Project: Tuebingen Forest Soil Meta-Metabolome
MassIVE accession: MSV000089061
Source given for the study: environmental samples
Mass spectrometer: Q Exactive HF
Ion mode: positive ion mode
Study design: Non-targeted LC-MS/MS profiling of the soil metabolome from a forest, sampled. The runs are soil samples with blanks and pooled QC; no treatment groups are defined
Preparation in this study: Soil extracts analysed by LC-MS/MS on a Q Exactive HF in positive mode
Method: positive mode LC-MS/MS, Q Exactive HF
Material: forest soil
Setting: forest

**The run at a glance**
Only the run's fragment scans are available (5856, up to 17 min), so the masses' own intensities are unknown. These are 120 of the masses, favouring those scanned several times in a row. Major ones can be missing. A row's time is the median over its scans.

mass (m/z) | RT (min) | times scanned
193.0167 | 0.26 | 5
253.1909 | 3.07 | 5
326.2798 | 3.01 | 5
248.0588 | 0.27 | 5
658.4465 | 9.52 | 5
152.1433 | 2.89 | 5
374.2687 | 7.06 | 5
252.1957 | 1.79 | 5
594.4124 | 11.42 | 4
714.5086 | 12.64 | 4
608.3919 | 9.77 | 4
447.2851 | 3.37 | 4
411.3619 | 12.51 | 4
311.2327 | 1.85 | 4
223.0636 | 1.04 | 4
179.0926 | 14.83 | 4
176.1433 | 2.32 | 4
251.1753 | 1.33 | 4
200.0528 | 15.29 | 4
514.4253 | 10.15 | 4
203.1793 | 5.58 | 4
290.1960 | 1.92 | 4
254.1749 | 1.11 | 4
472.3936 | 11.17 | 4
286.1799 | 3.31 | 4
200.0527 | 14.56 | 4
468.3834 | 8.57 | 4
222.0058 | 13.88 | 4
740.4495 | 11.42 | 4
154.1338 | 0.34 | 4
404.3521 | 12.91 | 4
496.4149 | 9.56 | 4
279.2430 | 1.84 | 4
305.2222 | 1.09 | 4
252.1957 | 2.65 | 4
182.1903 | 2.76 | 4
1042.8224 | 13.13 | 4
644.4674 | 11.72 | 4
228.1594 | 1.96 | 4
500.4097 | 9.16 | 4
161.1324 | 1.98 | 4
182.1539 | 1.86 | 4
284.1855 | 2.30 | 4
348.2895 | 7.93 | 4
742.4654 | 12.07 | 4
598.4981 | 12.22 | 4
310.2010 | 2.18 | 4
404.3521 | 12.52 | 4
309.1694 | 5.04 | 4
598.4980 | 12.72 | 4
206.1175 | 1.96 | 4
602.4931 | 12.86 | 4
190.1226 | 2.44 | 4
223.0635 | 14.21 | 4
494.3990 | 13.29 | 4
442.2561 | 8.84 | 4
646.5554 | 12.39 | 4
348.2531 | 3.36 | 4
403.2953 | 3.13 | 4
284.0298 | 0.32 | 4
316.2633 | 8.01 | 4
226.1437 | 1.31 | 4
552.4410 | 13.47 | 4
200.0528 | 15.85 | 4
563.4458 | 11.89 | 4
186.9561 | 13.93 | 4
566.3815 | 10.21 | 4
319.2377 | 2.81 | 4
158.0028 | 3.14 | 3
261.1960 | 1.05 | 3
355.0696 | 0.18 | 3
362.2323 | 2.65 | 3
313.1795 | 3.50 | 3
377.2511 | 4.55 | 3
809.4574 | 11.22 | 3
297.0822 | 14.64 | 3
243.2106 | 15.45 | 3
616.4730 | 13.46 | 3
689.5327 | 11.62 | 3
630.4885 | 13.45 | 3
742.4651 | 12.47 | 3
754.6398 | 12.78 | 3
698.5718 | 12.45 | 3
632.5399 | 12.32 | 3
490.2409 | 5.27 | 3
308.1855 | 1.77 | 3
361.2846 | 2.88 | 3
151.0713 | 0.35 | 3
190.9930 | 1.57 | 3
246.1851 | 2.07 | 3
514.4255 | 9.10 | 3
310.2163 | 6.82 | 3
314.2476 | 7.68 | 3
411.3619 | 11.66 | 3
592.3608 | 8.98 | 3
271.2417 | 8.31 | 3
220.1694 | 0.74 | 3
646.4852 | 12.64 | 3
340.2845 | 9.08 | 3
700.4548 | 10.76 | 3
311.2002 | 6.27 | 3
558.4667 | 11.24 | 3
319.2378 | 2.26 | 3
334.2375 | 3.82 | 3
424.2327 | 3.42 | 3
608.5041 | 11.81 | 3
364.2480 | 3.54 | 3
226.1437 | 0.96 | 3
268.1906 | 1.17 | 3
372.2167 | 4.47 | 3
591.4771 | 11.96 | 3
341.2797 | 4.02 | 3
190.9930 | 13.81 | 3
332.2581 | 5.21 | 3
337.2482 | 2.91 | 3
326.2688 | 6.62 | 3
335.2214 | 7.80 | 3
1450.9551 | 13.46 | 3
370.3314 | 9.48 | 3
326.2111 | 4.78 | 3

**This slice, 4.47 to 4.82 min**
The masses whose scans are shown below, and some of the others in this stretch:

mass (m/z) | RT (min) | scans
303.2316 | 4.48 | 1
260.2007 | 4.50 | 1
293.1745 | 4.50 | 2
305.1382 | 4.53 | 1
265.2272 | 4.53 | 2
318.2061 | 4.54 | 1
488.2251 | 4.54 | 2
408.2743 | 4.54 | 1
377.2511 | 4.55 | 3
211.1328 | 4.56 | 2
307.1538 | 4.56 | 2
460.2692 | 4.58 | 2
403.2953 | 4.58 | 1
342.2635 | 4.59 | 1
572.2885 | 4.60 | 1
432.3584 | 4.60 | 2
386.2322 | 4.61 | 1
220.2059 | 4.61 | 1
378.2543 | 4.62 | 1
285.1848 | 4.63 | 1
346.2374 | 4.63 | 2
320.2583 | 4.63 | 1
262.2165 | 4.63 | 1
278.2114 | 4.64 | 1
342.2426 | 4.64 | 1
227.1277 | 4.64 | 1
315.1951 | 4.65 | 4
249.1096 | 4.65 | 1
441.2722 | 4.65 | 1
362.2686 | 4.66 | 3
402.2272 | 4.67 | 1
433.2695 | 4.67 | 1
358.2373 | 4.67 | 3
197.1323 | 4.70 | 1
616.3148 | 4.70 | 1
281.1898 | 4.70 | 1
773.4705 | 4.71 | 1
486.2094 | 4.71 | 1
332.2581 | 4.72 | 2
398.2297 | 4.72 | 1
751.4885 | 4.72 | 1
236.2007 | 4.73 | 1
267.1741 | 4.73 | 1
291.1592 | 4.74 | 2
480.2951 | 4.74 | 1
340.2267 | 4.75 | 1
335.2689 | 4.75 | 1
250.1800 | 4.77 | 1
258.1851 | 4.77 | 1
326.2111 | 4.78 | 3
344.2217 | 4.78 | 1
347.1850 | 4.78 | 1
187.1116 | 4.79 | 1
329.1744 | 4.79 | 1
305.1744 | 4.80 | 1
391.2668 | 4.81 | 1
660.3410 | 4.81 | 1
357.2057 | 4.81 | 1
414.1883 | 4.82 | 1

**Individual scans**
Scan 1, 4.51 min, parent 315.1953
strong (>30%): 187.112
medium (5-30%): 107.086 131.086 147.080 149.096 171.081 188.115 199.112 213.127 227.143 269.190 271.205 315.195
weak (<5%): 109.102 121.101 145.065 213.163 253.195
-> Formula C20H26O3, ion [M+H]+. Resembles 1,4a-dimethyl-9-oxo-7-propan-2-yl-3,4,10,10a-tetrahydro-2H-phenanthrene-1-carboxylic acid (CC(C)c1ccc2c(c1)C(=O)CC1C(C)(C(=O)O)CCCC21C) but not peak for peak; possibly an isomer.
Fragment ions:
- m/z 107.086 C8H11+
- m/z 109.102 C8H13+
- m/z 145.065 C10H9O+
- m/z 147.080 C10H11O+
- m/z 149.096 C10H13O+
- m/z 171.081 C12H11O+
- m/z 187.112 C13H15O+
- m/z 199.112 C14H15O+
- m/z 213.127 C15H17O+
- m/z 227.143 C16H19O+
- m/z 269.190 C19H25O+
- m/z 315.195 C20H27O3+ precursor

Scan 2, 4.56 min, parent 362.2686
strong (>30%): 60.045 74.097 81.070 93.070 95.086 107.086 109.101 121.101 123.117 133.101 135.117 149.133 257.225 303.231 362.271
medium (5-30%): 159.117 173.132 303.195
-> Likely formula C22H35NO3 ([M+H]+, ion C22H36NO3+).
Fragment ions:
- m/z 60.045 C2H6NO+
- m/z 74.097 C4H12N+
- m/z 81.070 C6H9+
- m/z 93.070 C7H9+
- m/z 95.086 C7H11+
- m/z 107.086 C8H11+
- m/z 109.101 C8H13+
- m/z 362.271 C22H36NO3+ precursor

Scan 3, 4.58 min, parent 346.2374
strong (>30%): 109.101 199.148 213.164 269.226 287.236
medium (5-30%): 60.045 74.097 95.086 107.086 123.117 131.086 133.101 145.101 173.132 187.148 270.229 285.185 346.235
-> Ion formula probably C21H32NO3+.
Fragment ions:
- m/z 60.045 C2H6NO+
- m/z 74.097 C4H12N+
- m/z 95.086 C7H11+
- m/z 107.086 C8H11+
- m/z 109.101 C8H13+
- m/z 187.148 C14H19+
- m/z 199.148 C15H19+
- m/z 213.164 C16H21+
- m/z 269.226 C20H29+
- m/z 285.185 C19H25O2+
- m/z 287.236 C20H31O+
- m/z 346.235 C21H32NO3+ precursor
Possible structures for C21H31NO3 [M+H]+ (probability):
- 0.05 CC(=O)OC1CC2C3CCC4CC(O)C=CC4(C)C3CCC2(C)C1=N
- 0.04 CC(=O)OC1=C(N)C2(C)CCC3C(CCC4CC(O)C=CC43C)C2C1
- 0.04 CC(=O)OC1CCC2(C)C(=CCC3C4CCC(=O)NC4(C)CCC32)C1
- 0.87 none of these

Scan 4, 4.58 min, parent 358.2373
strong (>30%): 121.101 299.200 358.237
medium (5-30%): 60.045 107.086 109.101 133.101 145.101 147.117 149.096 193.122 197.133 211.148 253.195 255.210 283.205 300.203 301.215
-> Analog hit: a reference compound | C=CC1(C)C=C2C(O)CC3C(C)(C(=O)O)CCCC3(C)C2CC1 | [M+CH3CN+H]+ | delta -2.0157 | -H2. That gives C20H28O3 ([M+CH3CN+H]+). The link is tentative.
Fragment ions:
- m/z 107.086 C8H11+
- m/z 109.101 C8H13+
- m/z 193.122 C12H17O2+
- m/z 197.133 C15H17+
- m/z 211.148 C16H19+
- m/z 253.195 C19H25+
- m/z 255.210 C19H27+
- m/z 283.205 C20H27O+
- m/z 299.200 C20H27O2+
- m/z 358.237 C22H32NO3+ precursor

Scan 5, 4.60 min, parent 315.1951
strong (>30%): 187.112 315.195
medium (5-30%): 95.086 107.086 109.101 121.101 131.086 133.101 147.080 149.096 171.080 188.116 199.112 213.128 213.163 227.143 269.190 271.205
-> Formula C20H26O3, ion [M+H]+. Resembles 1,4a-dimethyl-9-oxo-7-propan-2-yl-3,4,10,10a-tetrahydro-2H-phenanthrene-1-carboxylic acid (CC(C)c1ccc2c(c1)C(=O)CC1C(C)(C(=O)O)CCCC21C) but not peak for peak; possibly an isomer.
Fragment ions:
- m/z 107.086 C8H11+
- m/z 109.101 C8H13+
- m/z 147.080 C10H11O+
- m/z 149.096 C10H13O+
- m/z 171.080 C12H11O+
- m/z 187.112 C13H15O+
- m/z 199.112 C14H15O+
- m/z 213.128 C15H17O+
- m/z 227.143 C16H19O+
- m/z 269.190 C19H25O+
- m/z 271.205 C19H27O+
- m/z 315.195 C20H27O3+ precursor

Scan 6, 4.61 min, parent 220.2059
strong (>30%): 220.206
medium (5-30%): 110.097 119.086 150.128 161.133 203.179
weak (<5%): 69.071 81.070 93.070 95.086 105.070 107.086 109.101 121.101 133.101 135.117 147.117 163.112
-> Composition C15H26N+; not identified further.
Fragment ions:
- m/z 69.071 C5H9+
- m/z 81.070 C6H9+
- m/z 93.070 C7H9+
- m/z 95.086 C7H11+
- m/z 105.070 C8H9+
- m/z 107.086 C8H11+
- m/z 109.101 C8H13+
- m/z 110.097 C7H12N+
- m/z 119.086 C9H11+
- m/z 150.128 C10H16N+
- m/z 203.179 C15H23+
- m/z 220.206 C15H26N+ precursor

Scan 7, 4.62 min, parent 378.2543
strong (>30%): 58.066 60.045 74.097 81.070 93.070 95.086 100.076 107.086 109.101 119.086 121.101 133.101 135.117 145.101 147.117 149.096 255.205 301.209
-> Fragments with one fitting formula: 149.096 C10H13O+, 119.086 C9H11+, 109.101 C8H13+, 107.086 C8H11+, 100.076 C5H10NO+, 95.086 C7H11+, 93.070 C7H9+, 81.070 C6H9+, 74.097 C4H12N+. No confident formula. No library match.

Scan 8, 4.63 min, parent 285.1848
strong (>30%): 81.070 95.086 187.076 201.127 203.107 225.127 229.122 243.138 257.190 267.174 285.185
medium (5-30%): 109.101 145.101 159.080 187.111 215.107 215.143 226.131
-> Composition C19H25O2+; not identified further. May be an in-source fragment.
Fragment ions:
- m/z 81.070 C6H9+
- m/z 95.086 C7H11+
- m/z 109.101 C8H13+
- m/z 159.080 C11H11O+
- m/z 187.076 C12H11O2+
- m/z 187.111 C13H15O+
- m/z 201.127 C14H17O+
- m/z 203.107 C13H15O2+
- m/z 215.107 C14H15O2+
- m/z 215.143 C15H19O+
- m/z 225.127 C16H17O+
- m/z 229.122 C15H17O2+
- m/z 243.138 C16H19O2+
- m/z 257.190 C18H25O+
- m/z 267.174 C19H23O+
- m/z 285.185 C19H25O2+ precursor

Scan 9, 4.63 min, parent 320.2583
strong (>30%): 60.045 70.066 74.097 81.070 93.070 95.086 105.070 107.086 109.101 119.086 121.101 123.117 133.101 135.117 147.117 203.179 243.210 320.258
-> Composition C20H34NO2+; not identified further.
Fragment ions:
- m/z 60.045 C2H6NO+
- m/z 70.066 C4H8N+
- m/z 74.097 C4H12N+
- m/z 81.070 C6H9+
- m/z 93.070 C7H9+
- m/z 95.086 C7H11+
- m/z 105.070 C8H9+
- m/z 107.086 C8H11+
- m/z 109.101 C8H13+
- m/z 119.086 C9H11+
- m/z 203.179 C15H23+
- m/z 243.210 C18H27+
- m/z 320.258 C20H34NO2+ precursor

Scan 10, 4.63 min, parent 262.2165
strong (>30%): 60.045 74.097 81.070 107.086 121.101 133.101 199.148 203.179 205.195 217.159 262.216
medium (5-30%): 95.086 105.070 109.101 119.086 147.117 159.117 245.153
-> Composition C17H28NO+; not identified further.
Fragment ions:
- m/z 60.045 C2H6NO+
- m/z 74.097 C4H12N+
- m/z 81.070 C6H9+
- m/z 95.086 C7H11+
- m/z 105.070 C8H9+
- m/z 107.086 C8H11+
- m/z 109.101 C8H13+
- m/z 119.086 C9H11+
- m/z 199.148 C15H19+
- m/z 203.179 C15H23+
- m/z 205.195 C15H25+
- m/z 217.159 C15H21O+
- m/z 262.216 C17H28NO+ precursor

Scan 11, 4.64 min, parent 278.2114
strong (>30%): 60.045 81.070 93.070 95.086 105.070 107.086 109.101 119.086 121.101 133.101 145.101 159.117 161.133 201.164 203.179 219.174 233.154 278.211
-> Composition C17H28NO2+; not identified further.
Fragment ions:
- m/z 60.045 C2H6NO+
- m/z 81.070 C6H9+
- m/z 93.070 C7H9+
- m/z 95.086 C7H11+
- m/z 105.070 C8H9+
- m/z 107.086 C8H11+
- m/z 109.101 C8H13+
- m/z 119.086 C9H11+
- m/z 201.164 C15H21+
- m/z 203.179 C15H23+
- m/z 219.174 C15H23O+
- m/z 233.154 C15H21O2+
- m/z 278.211 C17H28NO2+ precursor

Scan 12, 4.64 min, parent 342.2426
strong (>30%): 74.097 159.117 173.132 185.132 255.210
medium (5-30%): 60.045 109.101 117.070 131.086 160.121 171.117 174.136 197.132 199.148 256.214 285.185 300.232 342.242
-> Composition C22H32NO2+; not identified further.
Fragment ions:
- m/z 60.045 C2H6NO+
- m/z 74.097 C4H12N+
- m/z 109.101 C8H13+
- m/z 117.070 C9H9+
- m/z 197.132 C15H17+
- m/z 199.148 C15H19+
- m/z 255.210 C19H27+
- m/z 285.185 C19H25O2+
- m/z 300.232 C20H30NO+
- m/z 342.242 C22H32NO2+ precursor

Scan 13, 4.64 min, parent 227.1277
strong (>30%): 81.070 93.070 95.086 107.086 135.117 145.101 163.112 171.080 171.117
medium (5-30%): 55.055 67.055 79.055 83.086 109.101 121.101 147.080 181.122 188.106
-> Likely formula C12H18O4 ([M+H]+, ion C12H19O4+).
Fragment ions:
- m/z 55.055 C4H7+
- m/z 67.055 C5H7+
- m/z 79.055 C6H7+
- m/z 81.070 C6H9+
- m/z 83.086 C6H11+
- m/z 93.070 C7H9+
- m/z 95.086 C7H11+
- m/z 107.086 C8H11+
- m/z 109.101 C8H13+
- m/z 147.080 C10H11O+
- m/z 163.112 C11H15O+
- m/z 181.122 C11H17O2+

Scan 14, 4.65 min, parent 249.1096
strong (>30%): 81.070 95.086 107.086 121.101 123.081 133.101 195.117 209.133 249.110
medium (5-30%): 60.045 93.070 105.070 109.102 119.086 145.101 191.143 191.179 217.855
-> Appears at about the same time as scan 13, and together they fit one molecule, C12H18O4, as [M+H]+ there and [M+Na]+ here. The ion is then C12H18NaO4+.
Fragment ions:
- m/z 81.070 C6H9+
- m/z 93.070 C7H9+
- m/z 95.086 C7H11+
- m/z 105.070 C8H9+
- m/z 107.086 C8H11+
- m/z 109.102 C8H13+
- m/z 119.086 C9H11+
- m/z 123.081 C8H11O+
- m/z 249.110 C12H18NaO4+ precursor

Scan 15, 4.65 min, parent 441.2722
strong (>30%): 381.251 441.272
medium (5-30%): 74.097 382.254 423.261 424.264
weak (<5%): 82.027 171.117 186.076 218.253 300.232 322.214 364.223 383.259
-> Ion formula probably C24H38N2NaO4+. Another ion of the same compound would help confirm this.
Fragment ions:
- m/z 74.097 C4H12N+
- m/z 300.232 C20H30NO+
- m/z 322.214 C20H29NNaO+
- m/z 381.251 C22H34N2NaO2+
- m/z 423.261 C24H36N2NaO3+
- m/z 441.272 C24H38N2NaO4+ precursor

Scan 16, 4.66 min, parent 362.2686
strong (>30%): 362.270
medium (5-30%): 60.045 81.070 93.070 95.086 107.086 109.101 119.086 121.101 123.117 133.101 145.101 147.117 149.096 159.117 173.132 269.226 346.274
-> Composition C22H36NO3+; not identified further.
Fragment ions:
- m/z 60.045 C2H6NO+
- m/z 81.070 C6H9+
- m/z 93.070 C7H9+
- m/z 95.086 C7H11+
- m/z 107.086 C8H11+
- m/z 109.101 C8H13+
- m/z 119.086 C9H11+
- m/z 149.096 C10H13O+
- m/z 269.226 C20H29+
- m/z 362.270 C22H36NO3+ precursor

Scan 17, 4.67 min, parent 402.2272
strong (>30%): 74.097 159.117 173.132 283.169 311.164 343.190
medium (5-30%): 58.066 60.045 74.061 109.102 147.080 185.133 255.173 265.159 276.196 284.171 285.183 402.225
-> Ion formula probably C23H32NO5+.
Fragment ions:
- m/z 58.066 C3H8N+
- m/z 60.045 C2H6NO+
- m/z 74.061 C3H8NO+
- m/z 74.097 C4H12N+
- m/z 109.102 C8H13+
- m/z 147.080 C10H11O+
- m/z 265.159 C19H21O+
- m/z 276.196 C17H26NO2+
- m/z 283.169 C19H23O2+
- m/z 311.164 C20H23O3+
- m/z 402.225 C23H32NO5+ precursor

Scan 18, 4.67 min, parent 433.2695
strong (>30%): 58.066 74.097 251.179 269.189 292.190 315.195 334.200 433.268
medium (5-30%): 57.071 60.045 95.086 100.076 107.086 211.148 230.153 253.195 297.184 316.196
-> Composition C24H37N2O5+; not identified further. Another ion of the same compound would help confirm this.
Fragment ions:
- m/z 57.071 C4H9+
- m/z 58.066 C3H8N+
- m/z 60.045 C2H6NO+
- m/z 74.097 C4H12N+
- m/z 95.086 C7H11+
- m/z 100.076 C5H10NO+
- m/z 107.086 C8H11+
- m/z 211.148 C16H19+
- m/z 230.153 C15H20NO+
- m/z 251.179 C19H23+
- m/z 253.195 C19H25+
- m/z 269.189 C19H25O+
- m/z 292.190 C17H26NO3+
- m/z 433.268 C24H37N2O5+ precursor

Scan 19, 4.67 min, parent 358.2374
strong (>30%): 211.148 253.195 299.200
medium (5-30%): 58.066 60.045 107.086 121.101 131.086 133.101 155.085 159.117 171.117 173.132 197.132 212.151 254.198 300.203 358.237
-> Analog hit: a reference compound | C=CC1(C)C=C2C(O)CC3C(C)(C(=O)O)CCCC3(C)C2CC1 | [M+CH3CN+H]+ | delta -2.0157 | -H2. So [M+CH3CN+H]+ of C20H28O3. The formula is firmer than the structure.
Fragment ions:
- m/z 107.086 C8H11+
- m/z 155.085 C12H11+
- m/z 197.132 C15H17+
- m/z 211.148 C16H19+
- m/z 253.195 C19H25+
- m/z 299.200 C20H27O2+
- m/z 358.237 C22H32NO3+ precursor

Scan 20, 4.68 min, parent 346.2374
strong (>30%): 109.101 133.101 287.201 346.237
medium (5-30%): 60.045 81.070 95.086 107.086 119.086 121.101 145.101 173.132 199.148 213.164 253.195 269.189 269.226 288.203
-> Composition C21H32NO3+; not identified further.
Fragment ions:
- m/z 60.045 C2H6NO+
- m/z 81.070 C6H9+
- m/z 95.086 C7H11+
- m/z 107.086 C8H11+
- m/z 109.101 C8H13+
- m/z 119.086 C9H11+
- m/z 199.148 C15H19+
- m/z 213.164 C16H21+
- m/z 253.195 C19H25+
- m/z 269.189 C19H25O+
- m/z 269.226 C20H29+
- m/z 287.201 C19H27O2+
- m/z 346.237 C21H32NO3+ precursor

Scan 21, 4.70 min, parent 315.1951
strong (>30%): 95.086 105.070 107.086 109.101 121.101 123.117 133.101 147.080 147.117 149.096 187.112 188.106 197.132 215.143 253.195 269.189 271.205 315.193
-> Mass differences fit CO2 to 271.205, CH2O2 to 269.189. Fragments with one fitting formula: 149.096 C10H13O+, 109.101 C8H13+, 107.086 C8H11+, 105.070 C8H9+, 95.086 C7H11+. No confident formula. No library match.

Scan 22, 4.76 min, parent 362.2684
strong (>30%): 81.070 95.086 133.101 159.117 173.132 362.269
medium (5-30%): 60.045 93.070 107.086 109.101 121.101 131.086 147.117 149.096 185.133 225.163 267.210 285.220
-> Composition C22H36NO3+; not identified further.
Fragment ions:
- m/z 60.045 C2H6NO+
- m/z 81.070 C6H9+
- m/z 93.070 C7H9+
- m/z 95.086 C7H11+
- m/z 107.086 C8H11+
- m/z 109.101 C8H13+
- m/z 149.096 C10H13O+
- m/z 267.210 C20H27+
- m/z 362.269 C22H36NO3+ precursor

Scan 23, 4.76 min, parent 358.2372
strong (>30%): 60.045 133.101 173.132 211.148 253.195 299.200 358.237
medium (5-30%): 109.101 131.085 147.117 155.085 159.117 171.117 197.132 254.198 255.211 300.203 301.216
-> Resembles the [M+CH3CN+H]+ spectrum of a known compound (C=CC1(C)C=C2C(O)CC3C(C)(C(=O)O)CCCC3(C)C2CC1, m/z 360.2533); the precursor differs by -H2. Ion C22H32NO3+, neutral C20H28O3. Treat the relationship as a lead only.
Fragment ions:
- m/z 109.101 C8H13+
- m/z 155.085 C12H11+
- m/z 197.132 C15H17+
- m/z 211.148 C16H19+
- m/z 253.195 C19H25+
- m/z 255.211 C19H27+
- m/z 299.200 C20H27O2+
- m/z 301.216 C20H29O2+
- m/z 358.237 C22H32NO3+ precursor

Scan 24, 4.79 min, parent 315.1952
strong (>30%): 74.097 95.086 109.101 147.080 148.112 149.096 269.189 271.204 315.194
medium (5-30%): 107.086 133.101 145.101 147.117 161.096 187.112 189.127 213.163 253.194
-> [M+H]+ of C20H26O3; a weak lead is CC(C)c1ccc2c(c1)C(=O)CC1C(C)(C(=O)O)CCCC21C or something close to it. Class: Prenol lipids.
Fragment ions:
- m/z 95.086 C7H11+
- m/z 107.086 C8H11+
- m/z 109.101 C8H13+
- m/z 147.080 C10H11O+
- m/z 149.096 C10H13O+
- m/z 161.096 C11H13O+
- m/z 187.112 C13H15O+
- m/z 189.127 C13H17O+
- m/z 213.163 C16H21+
- m/z 253.194 C19H25+
- m/z 315.194 C20H27O3+ precursor
Possible structures for C20H26O3 [M+H]+ (probability):
- 0.09 CC(C)c1ccc2c(c1)C(=O)CC1C(C)(C(=O)O)CCCC21C
- 0.06 12-Oxograndiflorenic acid, C=C1CC23CCC4C(C)(C(=O)O)CCCC4(C)C2=CC(=O)C1C3
- 0.06 CC(C)c1ccc2c(c1)C(=O)CC1C(C)(OC=O)CCCC21C
- 0.79 none of these

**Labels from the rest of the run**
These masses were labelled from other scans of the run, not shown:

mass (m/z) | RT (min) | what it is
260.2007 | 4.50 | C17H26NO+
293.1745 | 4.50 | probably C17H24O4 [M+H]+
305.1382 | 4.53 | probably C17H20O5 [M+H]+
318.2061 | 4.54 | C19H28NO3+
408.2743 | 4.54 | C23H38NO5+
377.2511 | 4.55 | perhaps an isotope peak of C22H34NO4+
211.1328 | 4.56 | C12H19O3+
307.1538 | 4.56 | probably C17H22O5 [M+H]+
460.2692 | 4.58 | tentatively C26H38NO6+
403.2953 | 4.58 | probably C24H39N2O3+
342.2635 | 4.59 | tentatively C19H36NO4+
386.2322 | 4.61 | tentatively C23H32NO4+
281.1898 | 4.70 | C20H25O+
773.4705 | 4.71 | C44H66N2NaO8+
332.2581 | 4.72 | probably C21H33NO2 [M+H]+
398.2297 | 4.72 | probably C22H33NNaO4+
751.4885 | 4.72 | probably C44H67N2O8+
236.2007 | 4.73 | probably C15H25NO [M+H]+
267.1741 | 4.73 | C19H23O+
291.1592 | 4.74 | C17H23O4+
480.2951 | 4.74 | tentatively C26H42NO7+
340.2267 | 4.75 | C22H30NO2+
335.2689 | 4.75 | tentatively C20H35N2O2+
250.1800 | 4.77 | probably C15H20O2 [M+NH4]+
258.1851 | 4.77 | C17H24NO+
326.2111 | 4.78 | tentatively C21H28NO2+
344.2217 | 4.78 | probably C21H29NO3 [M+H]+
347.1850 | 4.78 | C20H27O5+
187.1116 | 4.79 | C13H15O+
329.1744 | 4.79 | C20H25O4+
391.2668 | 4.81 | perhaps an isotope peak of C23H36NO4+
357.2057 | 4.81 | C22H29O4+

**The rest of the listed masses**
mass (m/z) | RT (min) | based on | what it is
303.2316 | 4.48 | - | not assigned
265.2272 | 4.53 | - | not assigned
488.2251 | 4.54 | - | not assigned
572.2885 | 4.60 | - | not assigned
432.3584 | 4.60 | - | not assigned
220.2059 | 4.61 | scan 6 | C15H26N+
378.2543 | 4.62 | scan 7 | not assigned
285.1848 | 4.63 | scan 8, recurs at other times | C19H25O2+ (perhaps background, or a peak's tail)
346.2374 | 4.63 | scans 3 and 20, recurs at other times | tentatively C21H32NO3+ (perhaps background, or a peak's tail)
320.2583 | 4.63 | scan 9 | C20H34NO2+
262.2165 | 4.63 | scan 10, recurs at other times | C17H28NO+ (perhaps background, or a peak's tail)
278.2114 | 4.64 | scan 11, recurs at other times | C17H28NO2+ (perhaps background, or a peak's tail)
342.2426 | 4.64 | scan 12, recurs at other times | C22H32NO2+ (perhaps background, or a peak's tail)
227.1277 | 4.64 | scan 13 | probably C12H18O4 [M+H]+
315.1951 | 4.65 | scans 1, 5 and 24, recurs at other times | tentatively 1,4a-dimethyl-9-oxo-7-propan-2-yl-3,4,10,10a-tetrahydro-2H-phenanthrene-1-carboxylic acid or an isomer, C20H26O3 [M+H]+ (perhaps background, or a peak's tail)
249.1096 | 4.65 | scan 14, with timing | probably [M+Na]+ of the molecule that gives 227.1277 (C12H18O4)
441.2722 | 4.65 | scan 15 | tentatively C24H38N2NaO4+
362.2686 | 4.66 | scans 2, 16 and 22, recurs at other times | probably C22H35NO3 [M+H]+ (perhaps background, or a peak's tail)
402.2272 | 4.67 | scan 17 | tentatively C23H32NO5+
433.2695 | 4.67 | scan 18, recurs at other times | probably C24H37N2O5+ (perhaps background, or a peak's tail)
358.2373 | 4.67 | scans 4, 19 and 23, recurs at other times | probably C20H28O3 [M+CH3CN+H]+ (perhaps background, or a peak's tail)
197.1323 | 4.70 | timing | probably [M+H-2H2O]+ of the molecule that gives 250.1800 (C15H20O2)
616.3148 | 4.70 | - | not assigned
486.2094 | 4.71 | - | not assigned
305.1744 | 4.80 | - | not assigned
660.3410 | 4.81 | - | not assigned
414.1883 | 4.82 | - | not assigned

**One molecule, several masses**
- At 4.64 min, 2 masses probably come from one molecule, C12H18O4: 227.1277 [M+H]+ and 249.1096 [M+Na]+.
- At 4.77 min, 2 masses probably come from one molecule, C15H20O2: 250.1800 [M+NH4]+ and 197.1323 [M+H-2H2O]+.